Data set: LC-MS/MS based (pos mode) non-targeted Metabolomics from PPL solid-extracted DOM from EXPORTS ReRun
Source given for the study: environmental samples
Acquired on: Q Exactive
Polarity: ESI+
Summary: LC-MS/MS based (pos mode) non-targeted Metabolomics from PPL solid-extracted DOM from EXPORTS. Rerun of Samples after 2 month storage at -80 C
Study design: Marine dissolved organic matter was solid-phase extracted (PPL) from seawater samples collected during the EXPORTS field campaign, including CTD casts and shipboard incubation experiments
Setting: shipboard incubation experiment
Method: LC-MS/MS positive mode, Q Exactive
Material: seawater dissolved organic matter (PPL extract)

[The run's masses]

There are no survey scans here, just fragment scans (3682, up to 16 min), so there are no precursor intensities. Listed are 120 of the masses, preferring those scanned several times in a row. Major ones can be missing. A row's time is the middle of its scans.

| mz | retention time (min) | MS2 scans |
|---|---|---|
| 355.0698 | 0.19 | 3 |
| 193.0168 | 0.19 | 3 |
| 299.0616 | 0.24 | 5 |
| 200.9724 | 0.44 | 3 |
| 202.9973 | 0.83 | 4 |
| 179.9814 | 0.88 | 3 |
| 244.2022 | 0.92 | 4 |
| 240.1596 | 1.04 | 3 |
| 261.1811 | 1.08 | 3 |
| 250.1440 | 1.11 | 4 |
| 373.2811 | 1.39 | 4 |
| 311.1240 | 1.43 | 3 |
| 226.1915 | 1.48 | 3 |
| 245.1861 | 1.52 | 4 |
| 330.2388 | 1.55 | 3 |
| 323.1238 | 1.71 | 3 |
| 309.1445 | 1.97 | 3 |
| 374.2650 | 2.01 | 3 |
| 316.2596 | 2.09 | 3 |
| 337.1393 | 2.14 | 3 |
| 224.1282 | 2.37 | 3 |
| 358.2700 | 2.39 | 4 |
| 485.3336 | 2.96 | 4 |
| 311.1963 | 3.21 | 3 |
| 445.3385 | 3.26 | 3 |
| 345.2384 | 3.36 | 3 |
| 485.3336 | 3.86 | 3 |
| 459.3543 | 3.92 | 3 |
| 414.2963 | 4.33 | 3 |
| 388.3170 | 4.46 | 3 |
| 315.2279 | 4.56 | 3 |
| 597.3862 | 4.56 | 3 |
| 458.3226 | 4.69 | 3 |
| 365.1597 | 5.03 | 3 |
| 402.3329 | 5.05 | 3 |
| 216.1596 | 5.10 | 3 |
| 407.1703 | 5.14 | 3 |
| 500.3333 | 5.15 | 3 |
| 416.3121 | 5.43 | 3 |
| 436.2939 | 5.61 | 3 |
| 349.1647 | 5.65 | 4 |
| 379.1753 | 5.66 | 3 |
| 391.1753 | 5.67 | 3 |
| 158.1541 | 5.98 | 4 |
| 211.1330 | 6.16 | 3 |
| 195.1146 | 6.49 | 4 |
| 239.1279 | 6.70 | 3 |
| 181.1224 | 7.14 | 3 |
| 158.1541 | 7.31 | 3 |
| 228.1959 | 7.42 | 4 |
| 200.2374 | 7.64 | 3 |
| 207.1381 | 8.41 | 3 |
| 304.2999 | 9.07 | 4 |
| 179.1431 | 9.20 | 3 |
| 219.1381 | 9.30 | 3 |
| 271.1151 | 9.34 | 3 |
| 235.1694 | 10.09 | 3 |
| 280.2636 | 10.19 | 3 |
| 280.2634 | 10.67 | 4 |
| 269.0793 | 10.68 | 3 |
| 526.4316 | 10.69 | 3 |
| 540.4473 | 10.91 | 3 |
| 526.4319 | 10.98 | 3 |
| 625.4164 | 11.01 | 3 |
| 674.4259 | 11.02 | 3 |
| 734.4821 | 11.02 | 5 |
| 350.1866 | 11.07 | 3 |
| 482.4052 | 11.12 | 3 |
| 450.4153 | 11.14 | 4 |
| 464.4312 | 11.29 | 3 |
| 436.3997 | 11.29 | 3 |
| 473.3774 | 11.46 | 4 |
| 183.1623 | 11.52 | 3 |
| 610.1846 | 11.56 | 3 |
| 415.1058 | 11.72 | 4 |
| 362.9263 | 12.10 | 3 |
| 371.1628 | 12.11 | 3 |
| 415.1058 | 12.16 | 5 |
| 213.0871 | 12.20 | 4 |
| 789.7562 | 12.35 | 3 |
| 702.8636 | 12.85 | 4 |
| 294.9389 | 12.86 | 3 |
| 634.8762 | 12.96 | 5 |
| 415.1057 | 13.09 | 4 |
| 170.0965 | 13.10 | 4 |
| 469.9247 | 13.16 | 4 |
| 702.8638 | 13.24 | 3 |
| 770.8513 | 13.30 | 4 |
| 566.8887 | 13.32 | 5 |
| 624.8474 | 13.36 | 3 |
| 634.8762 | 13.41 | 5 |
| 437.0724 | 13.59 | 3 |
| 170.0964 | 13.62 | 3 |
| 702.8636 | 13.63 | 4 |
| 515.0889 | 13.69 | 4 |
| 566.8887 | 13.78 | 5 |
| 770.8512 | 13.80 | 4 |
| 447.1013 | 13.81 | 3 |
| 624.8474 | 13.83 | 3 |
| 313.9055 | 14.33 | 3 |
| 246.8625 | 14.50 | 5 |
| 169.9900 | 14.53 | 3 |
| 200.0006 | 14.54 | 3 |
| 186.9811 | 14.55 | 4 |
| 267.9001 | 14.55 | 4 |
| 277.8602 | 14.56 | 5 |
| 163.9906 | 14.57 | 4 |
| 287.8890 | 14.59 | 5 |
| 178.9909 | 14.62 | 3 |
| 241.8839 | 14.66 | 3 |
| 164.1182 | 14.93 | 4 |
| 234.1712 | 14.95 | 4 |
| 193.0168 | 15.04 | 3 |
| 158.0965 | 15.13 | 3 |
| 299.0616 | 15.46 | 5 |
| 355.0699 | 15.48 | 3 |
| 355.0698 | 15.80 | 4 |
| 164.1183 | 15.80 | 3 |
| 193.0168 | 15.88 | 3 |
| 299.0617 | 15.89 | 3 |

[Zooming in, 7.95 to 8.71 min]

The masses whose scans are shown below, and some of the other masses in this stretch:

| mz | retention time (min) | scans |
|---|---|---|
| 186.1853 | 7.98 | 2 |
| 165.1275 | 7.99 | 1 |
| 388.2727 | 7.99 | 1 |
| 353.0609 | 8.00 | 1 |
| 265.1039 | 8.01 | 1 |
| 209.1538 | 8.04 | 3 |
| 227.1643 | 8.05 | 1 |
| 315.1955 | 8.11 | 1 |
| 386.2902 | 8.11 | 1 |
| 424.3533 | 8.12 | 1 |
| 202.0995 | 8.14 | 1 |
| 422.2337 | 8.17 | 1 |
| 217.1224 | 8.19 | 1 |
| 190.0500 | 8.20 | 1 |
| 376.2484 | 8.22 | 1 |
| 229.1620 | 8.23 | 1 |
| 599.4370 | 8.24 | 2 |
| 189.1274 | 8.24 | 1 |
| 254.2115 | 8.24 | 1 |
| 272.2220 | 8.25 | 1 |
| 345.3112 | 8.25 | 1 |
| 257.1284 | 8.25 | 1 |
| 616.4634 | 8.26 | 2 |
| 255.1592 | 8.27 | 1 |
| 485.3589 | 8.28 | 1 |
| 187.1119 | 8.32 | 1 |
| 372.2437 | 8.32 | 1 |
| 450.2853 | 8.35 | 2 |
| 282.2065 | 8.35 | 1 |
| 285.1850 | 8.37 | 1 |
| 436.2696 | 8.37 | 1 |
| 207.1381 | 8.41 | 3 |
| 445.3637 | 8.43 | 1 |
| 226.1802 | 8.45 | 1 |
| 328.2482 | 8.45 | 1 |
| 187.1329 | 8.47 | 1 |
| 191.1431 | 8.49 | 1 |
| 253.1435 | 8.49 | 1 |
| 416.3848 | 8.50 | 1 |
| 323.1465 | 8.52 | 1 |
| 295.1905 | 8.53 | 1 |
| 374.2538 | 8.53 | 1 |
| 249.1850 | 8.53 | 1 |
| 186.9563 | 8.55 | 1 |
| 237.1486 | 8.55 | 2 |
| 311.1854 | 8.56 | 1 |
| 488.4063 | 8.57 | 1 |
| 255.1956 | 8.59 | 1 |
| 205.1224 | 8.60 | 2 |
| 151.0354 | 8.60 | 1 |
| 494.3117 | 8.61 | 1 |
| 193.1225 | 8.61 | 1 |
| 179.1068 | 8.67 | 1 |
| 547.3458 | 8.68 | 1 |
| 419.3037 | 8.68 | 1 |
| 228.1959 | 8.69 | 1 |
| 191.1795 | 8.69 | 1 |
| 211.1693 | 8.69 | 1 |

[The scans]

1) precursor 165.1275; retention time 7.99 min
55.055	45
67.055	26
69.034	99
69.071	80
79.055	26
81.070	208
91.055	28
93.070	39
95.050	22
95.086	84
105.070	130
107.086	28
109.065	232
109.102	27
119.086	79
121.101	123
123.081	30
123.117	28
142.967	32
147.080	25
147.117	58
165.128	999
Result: Ion formula C11H17O+; adduct and structure open.
Assigned peaks:
165.128 = C11H17O+ (precursor)
147.117 = C11H15+
123.117 = C9H15+
123.081 = C8H11O+
121.101 = C9H13+
119.086 = C9H11+
109.102 = C8H13+
109.065 = C7H9O+
107.086 = C8H11+
105.070 = C8H9+
95.086 = C7H11+
95.050 = C6H7O+
93.070 = C7H9+
91.055 = C7H7+
81.070 = C6H9+
79.055 = C6H7+
69.071 = C5H9+
69.034 = C4H5O+
67.055 = C5H7+
55.055 = C4H7+

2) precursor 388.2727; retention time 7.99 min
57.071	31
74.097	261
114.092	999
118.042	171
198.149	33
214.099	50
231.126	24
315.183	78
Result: Small ions: 114.092 C6H12NO+, 74.097 C4H12N+. No formula scored well. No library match.

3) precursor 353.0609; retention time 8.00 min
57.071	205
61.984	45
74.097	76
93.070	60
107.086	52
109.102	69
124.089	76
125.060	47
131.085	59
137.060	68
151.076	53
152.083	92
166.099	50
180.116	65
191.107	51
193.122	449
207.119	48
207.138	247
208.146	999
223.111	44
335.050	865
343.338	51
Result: Mass differences fit H2O to 335.050. Small ions: 109.102 C8H13+, 107.086 C8H11+, 93.070 C7H9+, 74.097 C4H12N+. No formula scored well. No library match.

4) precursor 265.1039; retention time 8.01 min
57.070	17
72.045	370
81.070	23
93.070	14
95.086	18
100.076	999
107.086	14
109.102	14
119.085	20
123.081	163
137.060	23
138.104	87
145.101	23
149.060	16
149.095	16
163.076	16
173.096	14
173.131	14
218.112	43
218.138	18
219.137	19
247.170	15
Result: Small ions: 123.081 C8H11O+, 100.076 C5H10NO+, 72.045 C3H6NO+. Ranked ion formulas (unconfirmed): C10H21N2O2S2+ 0.38. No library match.

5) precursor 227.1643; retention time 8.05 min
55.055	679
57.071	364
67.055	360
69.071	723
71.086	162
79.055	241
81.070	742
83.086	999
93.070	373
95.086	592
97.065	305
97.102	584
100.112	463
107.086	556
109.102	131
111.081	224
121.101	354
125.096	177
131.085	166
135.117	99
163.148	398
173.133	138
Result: C13H23O3+; most likely C13H22O3 as [M+H]+. No structure assigned.
Assigned peaks:
173.133 = C13H17+
163.148 = C12H19+
135.117 = C10H15+
131.085 = C10H11+
125.096 = C8H13O+
121.101 = C9H13+
111.081 = C7H11O+
109.102 = C8H13+
107.086 = C8H11+
97.102 = C7H13+
97.065 = C6H9O+
95.086 = C7H11+
93.070 = C7H9+
83.086 = C6H11+
81.070 = C6H9+
79.055 = C6H7+
71.086 = C5H11+
69.071 = C5H9+
67.055 = C5H7+
57.071 = C4H9+
55.055 = C4H7+

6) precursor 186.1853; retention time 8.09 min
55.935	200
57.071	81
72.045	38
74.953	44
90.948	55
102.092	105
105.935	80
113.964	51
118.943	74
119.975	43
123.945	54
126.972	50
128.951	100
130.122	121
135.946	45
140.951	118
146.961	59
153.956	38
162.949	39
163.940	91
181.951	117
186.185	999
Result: Ion formula C11H24NO+; adduct and structure open.

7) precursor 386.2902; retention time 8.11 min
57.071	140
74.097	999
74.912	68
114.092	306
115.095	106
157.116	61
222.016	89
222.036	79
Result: Ion formula C21H40NO5+; adduct and structure open.
Assigned peaks:
114.092 = C6H12NO+
74.097 = C4H12N+
57.071 = C4H9+

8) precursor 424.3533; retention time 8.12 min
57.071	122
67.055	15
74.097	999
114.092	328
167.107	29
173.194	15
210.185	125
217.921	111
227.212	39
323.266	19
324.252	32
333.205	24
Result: Small ions: 114.092 C6H12NO+, 74.097 C4H12N+. Ranked ion formulas (unconfirmed): C24H46N3O3+ 0.33. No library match.

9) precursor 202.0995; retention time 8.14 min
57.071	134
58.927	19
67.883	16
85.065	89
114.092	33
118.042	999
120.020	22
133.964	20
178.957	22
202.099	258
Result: Small ions: 85.065 C5H9O+. Ranked ion formulas (unconfirmed): C10H17ClNO+ 0.15. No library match.

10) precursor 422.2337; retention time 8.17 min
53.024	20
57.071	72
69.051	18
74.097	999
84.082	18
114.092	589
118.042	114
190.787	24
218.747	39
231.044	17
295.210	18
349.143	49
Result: Small ions: 114.092 C6H12NO+, 74.097 C4H12N+, 57.071 C4H9+. Ranked ion formulas (unconfirmed): C26H32NO4+ 0.21. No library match.

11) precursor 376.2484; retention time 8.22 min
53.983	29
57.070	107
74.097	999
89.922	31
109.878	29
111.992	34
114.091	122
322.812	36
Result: Ion formula C22H34NO4+; adduct and structure open.
Assigned peaks:
114.091 = C6H12NO+
74.097 = C4H12N+
57.070 = C4H9+

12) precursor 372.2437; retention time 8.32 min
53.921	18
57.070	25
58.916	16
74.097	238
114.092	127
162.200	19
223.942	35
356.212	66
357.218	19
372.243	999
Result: Tentatively Gentian violet cation, CN(C)c1ccc(C(=C2C=CC(=[N+](C)C)C=C2)c2ccc(N(C)C)cc2)cc1 (C25H30N3, [M]+).
Assigned peaks:
372.243 = C25H30N3+ (precursor)
74.097 = C4H12N+
57.070 = C4H9+

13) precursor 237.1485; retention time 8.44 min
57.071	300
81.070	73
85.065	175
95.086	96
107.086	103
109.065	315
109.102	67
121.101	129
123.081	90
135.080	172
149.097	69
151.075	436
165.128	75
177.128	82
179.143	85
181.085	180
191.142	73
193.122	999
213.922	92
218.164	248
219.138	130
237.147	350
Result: Ion formula C14H21O3+; adduct and structure open.
Assigned peaks:
237.147 = C14H21O3+ (precursor)
219.138 = C14H19O2+
193.122 = C12H17O2+
179.143 = C12H19O+
177.128 = C12H17O+
165.128 = C11H17O+
151.075 = C9H11O2+
149.097 = C10H13O+
135.080 = C9H11O+
123.081 = C8H11O+
121.101 = C9H13+
109.102 = C8H13+
109.065 = C7H9O+
107.086 = C8H11+
95.086 = C7H11+
85.065 = C5H9O+
81.070 = C6H9+
57.071 = C4H9+

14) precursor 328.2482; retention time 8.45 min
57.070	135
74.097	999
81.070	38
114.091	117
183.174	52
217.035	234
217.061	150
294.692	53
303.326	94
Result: Ion formula C18H34NO4+; adduct and structure open.
Assigned peaks:
183.174 = C12H23O+
114.091 = C6H12NO+
74.097 = C4H12N+
57.070 = C4H9+

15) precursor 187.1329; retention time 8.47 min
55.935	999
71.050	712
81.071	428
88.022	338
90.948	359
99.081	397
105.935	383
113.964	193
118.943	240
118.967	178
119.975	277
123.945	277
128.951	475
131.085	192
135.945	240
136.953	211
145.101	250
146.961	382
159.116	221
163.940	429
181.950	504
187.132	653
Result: Small ions: 99.081 C6H11O+, 81.071 C6H9+, 71.050 C4H7O+. No formula scored well. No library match.

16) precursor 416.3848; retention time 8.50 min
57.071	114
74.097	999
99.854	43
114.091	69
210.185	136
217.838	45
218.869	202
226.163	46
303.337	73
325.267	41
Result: Small ions: 74.097 C4H12N+. Ranked ion formulas (unconfirmed): C23H50N3O3+ 0.34. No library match.

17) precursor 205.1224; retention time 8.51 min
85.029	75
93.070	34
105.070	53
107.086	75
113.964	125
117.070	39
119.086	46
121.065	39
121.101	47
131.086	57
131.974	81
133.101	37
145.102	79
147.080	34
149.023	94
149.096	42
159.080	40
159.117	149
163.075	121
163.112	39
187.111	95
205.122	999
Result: Ion formula C13H17O2+; adduct and structure open.
Assigned peaks:
205.122 = C13H17O2+ (precursor)
187.111 = C13H15O+
163.112 = C11H15O+
163.075 = C10H11O2+
159.117 = C12H15+
159.080 = C11H11O+
149.096 = C10H13O+
147.080 = C10H11O+
145.102 = C11H13+
133.101 = C10H13+
131.086 = C10H11+
121.101 = C9H13+
121.065 = C8H9O+
119.086 = C9H11+
117.070 = C9H9+
107.086 = C8H11+
105.070 = C8H9+
93.070 = C7H9+
85.029 = C4H5O2+

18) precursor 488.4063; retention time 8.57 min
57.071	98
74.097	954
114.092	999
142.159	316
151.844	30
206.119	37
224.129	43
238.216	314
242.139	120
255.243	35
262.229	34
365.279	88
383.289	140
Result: Small ions: 142.159 C9H20N+, 114.092 C6H12NO+, 74.097 C4H12N+. Ranked ion formulas (unconfirmed): C26H54N3O5+ 0.21. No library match.

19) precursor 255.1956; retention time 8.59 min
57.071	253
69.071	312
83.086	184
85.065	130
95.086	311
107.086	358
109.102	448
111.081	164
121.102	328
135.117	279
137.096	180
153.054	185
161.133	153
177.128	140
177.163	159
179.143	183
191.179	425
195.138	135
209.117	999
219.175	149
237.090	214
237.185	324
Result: Ion formula C15H27O3+; adduct and structure open.
Assigned peaks:
237.185 = C15H25O2+
219.175 = C15H23O+
195.138 = C12H19O2+
191.179 = C14H23+
179.143 = C12H19O+
177.128 = C12H17O+
161.133 = C12H17+
137.096 = C9H13O+
135.117 = C10H15+
121.102 = C9H13+
111.081 = C7H11O+
109.102 = C8H13+
107.086 = C8H11+
95.086 = C7H11+
85.065 = C5H9O+
83.086 = C6H11+
69.071 = C5H9+
57.071 = C4H9+

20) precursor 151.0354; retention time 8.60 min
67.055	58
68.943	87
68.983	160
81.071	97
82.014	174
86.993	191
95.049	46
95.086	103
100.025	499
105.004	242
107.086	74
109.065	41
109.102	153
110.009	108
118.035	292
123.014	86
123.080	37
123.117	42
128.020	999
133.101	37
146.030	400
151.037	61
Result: Likely magnesium adduct ion: MgC5H7N2O2+.

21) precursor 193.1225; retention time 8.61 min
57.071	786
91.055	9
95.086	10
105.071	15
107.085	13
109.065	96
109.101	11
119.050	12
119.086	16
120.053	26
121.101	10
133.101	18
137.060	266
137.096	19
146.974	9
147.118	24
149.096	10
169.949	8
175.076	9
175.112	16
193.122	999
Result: C12H17O2+; most likely C12H16O2 as [M+H]+. No structure assigned. Class: Benzene and substituted derivatives.
Assigned peaks:
193.122 = C12H17O2+ (precursor)
137.060 = C8H9O2+
109.065 = C7H9O+
57.071 = C4H9+
Ranked candidates for C12H16O2 [M+H]+:
3-tert-butyl-4-methoxybenzaldehyde, COc1ccc(C=O)cc1C(C)(C)C (0.10)
5-tert-butyl-2-methoxybenzaldehyde, COc1ccc(C(C)(C)C)cc1C=O (0.05)
something else (0.85)

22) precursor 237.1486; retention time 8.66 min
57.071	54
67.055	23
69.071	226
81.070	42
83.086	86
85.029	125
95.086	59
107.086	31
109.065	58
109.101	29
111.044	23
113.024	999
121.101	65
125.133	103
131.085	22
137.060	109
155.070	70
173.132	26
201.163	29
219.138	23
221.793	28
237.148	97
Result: Ion formula C14H21O3+; adduct and structure open.
Assigned peaks:
237.148 = C14H21O3+ (precursor)
155.070 = C8H11O3+
137.060 = C8H9O2+
125.133 = C9H17+
121.101 = C9H13+
113.024 = C5H5O3+
109.065 = C7H9O+
95.086 = C7H11+
85.029 = C4H5O2+
83.086 = C6H11+
81.070 = C6H9+
69.071 = C5H9+
57.071 = C4H9+

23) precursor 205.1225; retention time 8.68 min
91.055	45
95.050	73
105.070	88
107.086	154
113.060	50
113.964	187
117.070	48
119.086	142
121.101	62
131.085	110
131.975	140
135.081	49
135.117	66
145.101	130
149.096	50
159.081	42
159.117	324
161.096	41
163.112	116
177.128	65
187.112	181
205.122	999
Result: Ion formula C13H17O2+; adduct and structure open.
Assigned peaks:
205.122 = C13H17O2+ (precursor)
187.112 = C13H15O+
177.128 = C12H17O+
163.112 = C11H15O+
161.096 = C11H13O+
159.117 = C12H15+
159.081 = C11H11O+
149.096 = C10H13O+
145.101 = C11H13+
135.117 = C10H15+
135.081 = C9H11O+
131.085 = C10H11+
121.101 = C9H13+
119.086 = C9H11+
117.070 = C9H9+
113.060 = C6H9O2+
107.086 = C8H11+
105.070 = C8H9+
95.050 = C6H7O+
91.055 = C7H7+

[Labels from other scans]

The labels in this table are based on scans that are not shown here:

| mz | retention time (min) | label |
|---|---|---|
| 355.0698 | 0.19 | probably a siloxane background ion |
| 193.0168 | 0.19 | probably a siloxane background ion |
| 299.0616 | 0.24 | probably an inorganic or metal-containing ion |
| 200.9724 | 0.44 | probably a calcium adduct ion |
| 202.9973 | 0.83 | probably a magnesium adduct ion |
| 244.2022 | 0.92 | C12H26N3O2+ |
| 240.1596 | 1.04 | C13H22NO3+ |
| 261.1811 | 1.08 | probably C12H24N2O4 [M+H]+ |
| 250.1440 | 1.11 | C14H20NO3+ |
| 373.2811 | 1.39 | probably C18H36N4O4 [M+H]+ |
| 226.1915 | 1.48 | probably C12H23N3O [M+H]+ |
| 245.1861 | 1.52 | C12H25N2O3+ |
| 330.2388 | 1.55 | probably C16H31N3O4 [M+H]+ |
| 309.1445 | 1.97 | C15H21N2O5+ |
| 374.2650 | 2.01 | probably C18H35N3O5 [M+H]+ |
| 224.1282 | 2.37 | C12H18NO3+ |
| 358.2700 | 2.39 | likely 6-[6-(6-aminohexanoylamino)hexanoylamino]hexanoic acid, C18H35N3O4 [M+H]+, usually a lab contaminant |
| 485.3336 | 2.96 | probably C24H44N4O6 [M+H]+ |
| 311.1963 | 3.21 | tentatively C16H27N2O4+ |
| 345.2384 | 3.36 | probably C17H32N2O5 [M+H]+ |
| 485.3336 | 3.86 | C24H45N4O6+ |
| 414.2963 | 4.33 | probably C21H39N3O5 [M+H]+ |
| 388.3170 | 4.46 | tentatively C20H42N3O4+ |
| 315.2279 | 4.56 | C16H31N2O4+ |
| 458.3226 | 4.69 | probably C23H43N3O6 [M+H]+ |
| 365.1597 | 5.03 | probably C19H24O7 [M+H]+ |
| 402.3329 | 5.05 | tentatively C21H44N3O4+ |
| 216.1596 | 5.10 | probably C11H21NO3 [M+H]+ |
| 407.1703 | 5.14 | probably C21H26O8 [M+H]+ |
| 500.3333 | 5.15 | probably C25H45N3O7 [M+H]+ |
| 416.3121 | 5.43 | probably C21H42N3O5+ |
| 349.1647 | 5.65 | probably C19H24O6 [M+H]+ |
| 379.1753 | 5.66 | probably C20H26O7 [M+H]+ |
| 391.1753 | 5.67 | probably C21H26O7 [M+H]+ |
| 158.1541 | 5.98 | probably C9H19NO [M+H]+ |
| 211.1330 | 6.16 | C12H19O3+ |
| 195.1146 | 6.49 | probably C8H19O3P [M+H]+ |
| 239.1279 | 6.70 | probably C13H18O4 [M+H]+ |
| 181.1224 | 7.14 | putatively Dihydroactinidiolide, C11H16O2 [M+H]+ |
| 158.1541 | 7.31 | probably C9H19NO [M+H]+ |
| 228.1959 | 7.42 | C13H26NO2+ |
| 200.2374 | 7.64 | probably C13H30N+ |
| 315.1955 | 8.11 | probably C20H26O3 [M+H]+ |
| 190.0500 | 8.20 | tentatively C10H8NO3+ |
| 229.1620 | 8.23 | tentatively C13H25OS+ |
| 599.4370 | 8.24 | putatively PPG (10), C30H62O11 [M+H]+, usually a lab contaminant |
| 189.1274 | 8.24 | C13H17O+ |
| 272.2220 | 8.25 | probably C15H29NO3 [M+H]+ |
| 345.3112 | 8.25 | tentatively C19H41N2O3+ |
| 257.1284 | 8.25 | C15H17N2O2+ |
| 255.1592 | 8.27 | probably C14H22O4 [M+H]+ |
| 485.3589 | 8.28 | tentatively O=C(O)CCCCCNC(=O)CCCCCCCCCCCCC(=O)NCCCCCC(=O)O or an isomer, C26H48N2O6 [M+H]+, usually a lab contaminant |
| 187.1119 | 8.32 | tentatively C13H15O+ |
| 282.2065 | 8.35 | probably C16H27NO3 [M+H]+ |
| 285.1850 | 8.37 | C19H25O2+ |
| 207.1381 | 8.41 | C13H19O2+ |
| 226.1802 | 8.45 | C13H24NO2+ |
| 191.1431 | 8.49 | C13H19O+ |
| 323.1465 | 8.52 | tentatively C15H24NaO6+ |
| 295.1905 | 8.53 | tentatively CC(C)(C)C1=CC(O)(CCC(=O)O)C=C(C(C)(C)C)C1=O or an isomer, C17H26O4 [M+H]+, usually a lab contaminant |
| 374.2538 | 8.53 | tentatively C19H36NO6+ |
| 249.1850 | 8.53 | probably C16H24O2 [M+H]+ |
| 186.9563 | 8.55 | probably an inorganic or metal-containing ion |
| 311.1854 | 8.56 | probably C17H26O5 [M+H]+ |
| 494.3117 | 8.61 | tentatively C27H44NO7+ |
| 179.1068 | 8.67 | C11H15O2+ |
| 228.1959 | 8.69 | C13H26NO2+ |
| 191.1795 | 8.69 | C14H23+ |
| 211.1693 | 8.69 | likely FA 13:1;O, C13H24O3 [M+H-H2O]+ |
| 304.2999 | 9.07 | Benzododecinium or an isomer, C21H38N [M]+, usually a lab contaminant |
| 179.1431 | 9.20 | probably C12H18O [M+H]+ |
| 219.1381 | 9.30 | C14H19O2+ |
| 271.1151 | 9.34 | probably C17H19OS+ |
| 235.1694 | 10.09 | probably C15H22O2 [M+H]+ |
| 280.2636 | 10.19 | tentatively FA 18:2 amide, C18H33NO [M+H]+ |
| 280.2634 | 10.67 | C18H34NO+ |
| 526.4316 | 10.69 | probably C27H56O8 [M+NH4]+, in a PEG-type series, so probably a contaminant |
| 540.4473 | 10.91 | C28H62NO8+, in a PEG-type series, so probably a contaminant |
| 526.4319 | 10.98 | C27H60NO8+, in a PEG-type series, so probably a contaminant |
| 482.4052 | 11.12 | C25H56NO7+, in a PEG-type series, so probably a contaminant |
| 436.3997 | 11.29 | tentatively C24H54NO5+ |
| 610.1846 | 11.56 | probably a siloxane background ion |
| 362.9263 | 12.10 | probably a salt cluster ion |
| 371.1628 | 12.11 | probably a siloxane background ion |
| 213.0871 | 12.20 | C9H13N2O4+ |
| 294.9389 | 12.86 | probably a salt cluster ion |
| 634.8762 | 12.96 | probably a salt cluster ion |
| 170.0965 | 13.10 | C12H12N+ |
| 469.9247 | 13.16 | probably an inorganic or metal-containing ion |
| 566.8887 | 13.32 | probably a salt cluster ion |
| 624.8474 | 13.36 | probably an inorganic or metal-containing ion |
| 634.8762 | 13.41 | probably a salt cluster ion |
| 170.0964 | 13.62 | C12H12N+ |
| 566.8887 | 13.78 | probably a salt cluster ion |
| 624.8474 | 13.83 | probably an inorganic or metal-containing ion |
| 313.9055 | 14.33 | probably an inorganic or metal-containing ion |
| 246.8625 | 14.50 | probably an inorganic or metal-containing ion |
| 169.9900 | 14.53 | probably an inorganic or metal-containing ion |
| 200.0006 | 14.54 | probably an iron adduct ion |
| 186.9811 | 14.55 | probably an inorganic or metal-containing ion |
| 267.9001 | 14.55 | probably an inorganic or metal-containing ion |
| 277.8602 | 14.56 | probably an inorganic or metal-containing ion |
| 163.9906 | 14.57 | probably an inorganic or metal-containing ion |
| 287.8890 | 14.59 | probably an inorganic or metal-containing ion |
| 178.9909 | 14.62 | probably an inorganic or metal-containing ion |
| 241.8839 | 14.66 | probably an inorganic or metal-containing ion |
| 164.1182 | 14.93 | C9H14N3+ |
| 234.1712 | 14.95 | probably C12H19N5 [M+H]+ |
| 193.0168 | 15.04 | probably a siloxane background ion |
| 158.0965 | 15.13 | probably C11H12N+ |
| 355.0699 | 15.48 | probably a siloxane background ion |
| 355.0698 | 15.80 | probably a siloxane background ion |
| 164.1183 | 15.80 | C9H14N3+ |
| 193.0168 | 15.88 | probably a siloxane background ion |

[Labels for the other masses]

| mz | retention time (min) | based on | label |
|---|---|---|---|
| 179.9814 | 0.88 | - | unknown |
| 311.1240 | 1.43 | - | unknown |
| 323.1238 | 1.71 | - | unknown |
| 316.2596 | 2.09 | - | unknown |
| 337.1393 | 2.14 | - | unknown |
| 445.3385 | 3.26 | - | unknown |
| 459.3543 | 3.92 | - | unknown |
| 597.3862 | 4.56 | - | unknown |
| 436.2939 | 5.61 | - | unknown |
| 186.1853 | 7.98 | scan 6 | probably C11H24NO+ |
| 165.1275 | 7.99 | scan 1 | C11H17O+ |
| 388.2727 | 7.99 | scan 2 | unknown |
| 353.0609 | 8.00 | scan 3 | unknown |
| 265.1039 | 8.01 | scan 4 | unknown |
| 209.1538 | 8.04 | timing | probably [M+H-H2O]+ of the molecule that gives 227.1643 (C13H22O3) |
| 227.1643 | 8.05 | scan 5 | probably C13H22O3 [M+H]+ |
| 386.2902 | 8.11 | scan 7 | C21H40NO5+ |
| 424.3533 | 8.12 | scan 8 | unknown |
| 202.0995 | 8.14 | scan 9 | unknown |
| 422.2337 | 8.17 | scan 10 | unknown |
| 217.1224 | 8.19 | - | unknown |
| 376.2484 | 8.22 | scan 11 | C22H34NO4+ |
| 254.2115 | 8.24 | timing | probably [M+H-H2O]+ of the molecule that gives 272.2220 (C15H29NO3) |
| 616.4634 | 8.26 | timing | probably [M+NH4]+ of the molecule that gives 599.4370 (putatively PPG (10)), usually a lab contaminant |
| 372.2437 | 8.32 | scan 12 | tentatively Gentian violet cation, C25H30N3 [M]+, usually a lab contaminant |
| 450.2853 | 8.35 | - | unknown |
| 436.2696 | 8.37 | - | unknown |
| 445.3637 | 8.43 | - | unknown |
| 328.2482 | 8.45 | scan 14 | C18H34NO4+ |
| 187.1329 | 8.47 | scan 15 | unknown |
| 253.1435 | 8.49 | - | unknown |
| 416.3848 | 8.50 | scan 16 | unknown |
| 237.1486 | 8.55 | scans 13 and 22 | C14H21O3+ |
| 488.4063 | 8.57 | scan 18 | unknown |
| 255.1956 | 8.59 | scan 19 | C15H27O3+ |
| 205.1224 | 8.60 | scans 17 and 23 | C13H17O2+ |
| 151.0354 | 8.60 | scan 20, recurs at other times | probably a magnesium adduct ion (perhaps background, or a peak's tail) |
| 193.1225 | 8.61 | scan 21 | probably C12H16O2 [M+H]+ |
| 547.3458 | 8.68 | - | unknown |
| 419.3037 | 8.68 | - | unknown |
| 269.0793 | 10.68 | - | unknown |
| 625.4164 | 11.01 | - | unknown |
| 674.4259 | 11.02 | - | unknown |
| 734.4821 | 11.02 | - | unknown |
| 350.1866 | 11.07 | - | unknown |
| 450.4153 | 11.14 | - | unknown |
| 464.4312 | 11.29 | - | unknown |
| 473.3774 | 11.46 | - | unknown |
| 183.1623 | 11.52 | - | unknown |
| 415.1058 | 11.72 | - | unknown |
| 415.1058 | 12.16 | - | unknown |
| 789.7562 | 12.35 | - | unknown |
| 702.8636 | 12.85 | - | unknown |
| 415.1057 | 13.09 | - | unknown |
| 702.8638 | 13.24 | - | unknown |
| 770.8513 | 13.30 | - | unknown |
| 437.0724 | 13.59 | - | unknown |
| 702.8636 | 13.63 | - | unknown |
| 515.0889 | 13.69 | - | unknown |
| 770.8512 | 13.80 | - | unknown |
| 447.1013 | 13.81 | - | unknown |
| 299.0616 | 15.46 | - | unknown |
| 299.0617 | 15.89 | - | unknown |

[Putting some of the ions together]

- At 8.05 min, 2 masses probably come from one molecule, C13H22O3: 227.1643 [M+H]+ and 209.1538 [M+H-H2O]+.
- At 8.24 min, 2 masses probably come from one molecule, putatively PPG (10) (C30H62O11), usually a lab contaminant: 599.4370 [M+H]+ and 616.4634 [M+NH4]+.
- At 8.25 min, 2 masses probably come from one molecule, C15H29NO3: 272.2220 [M+H]+ and 254.2115 [M+H-H2O]+.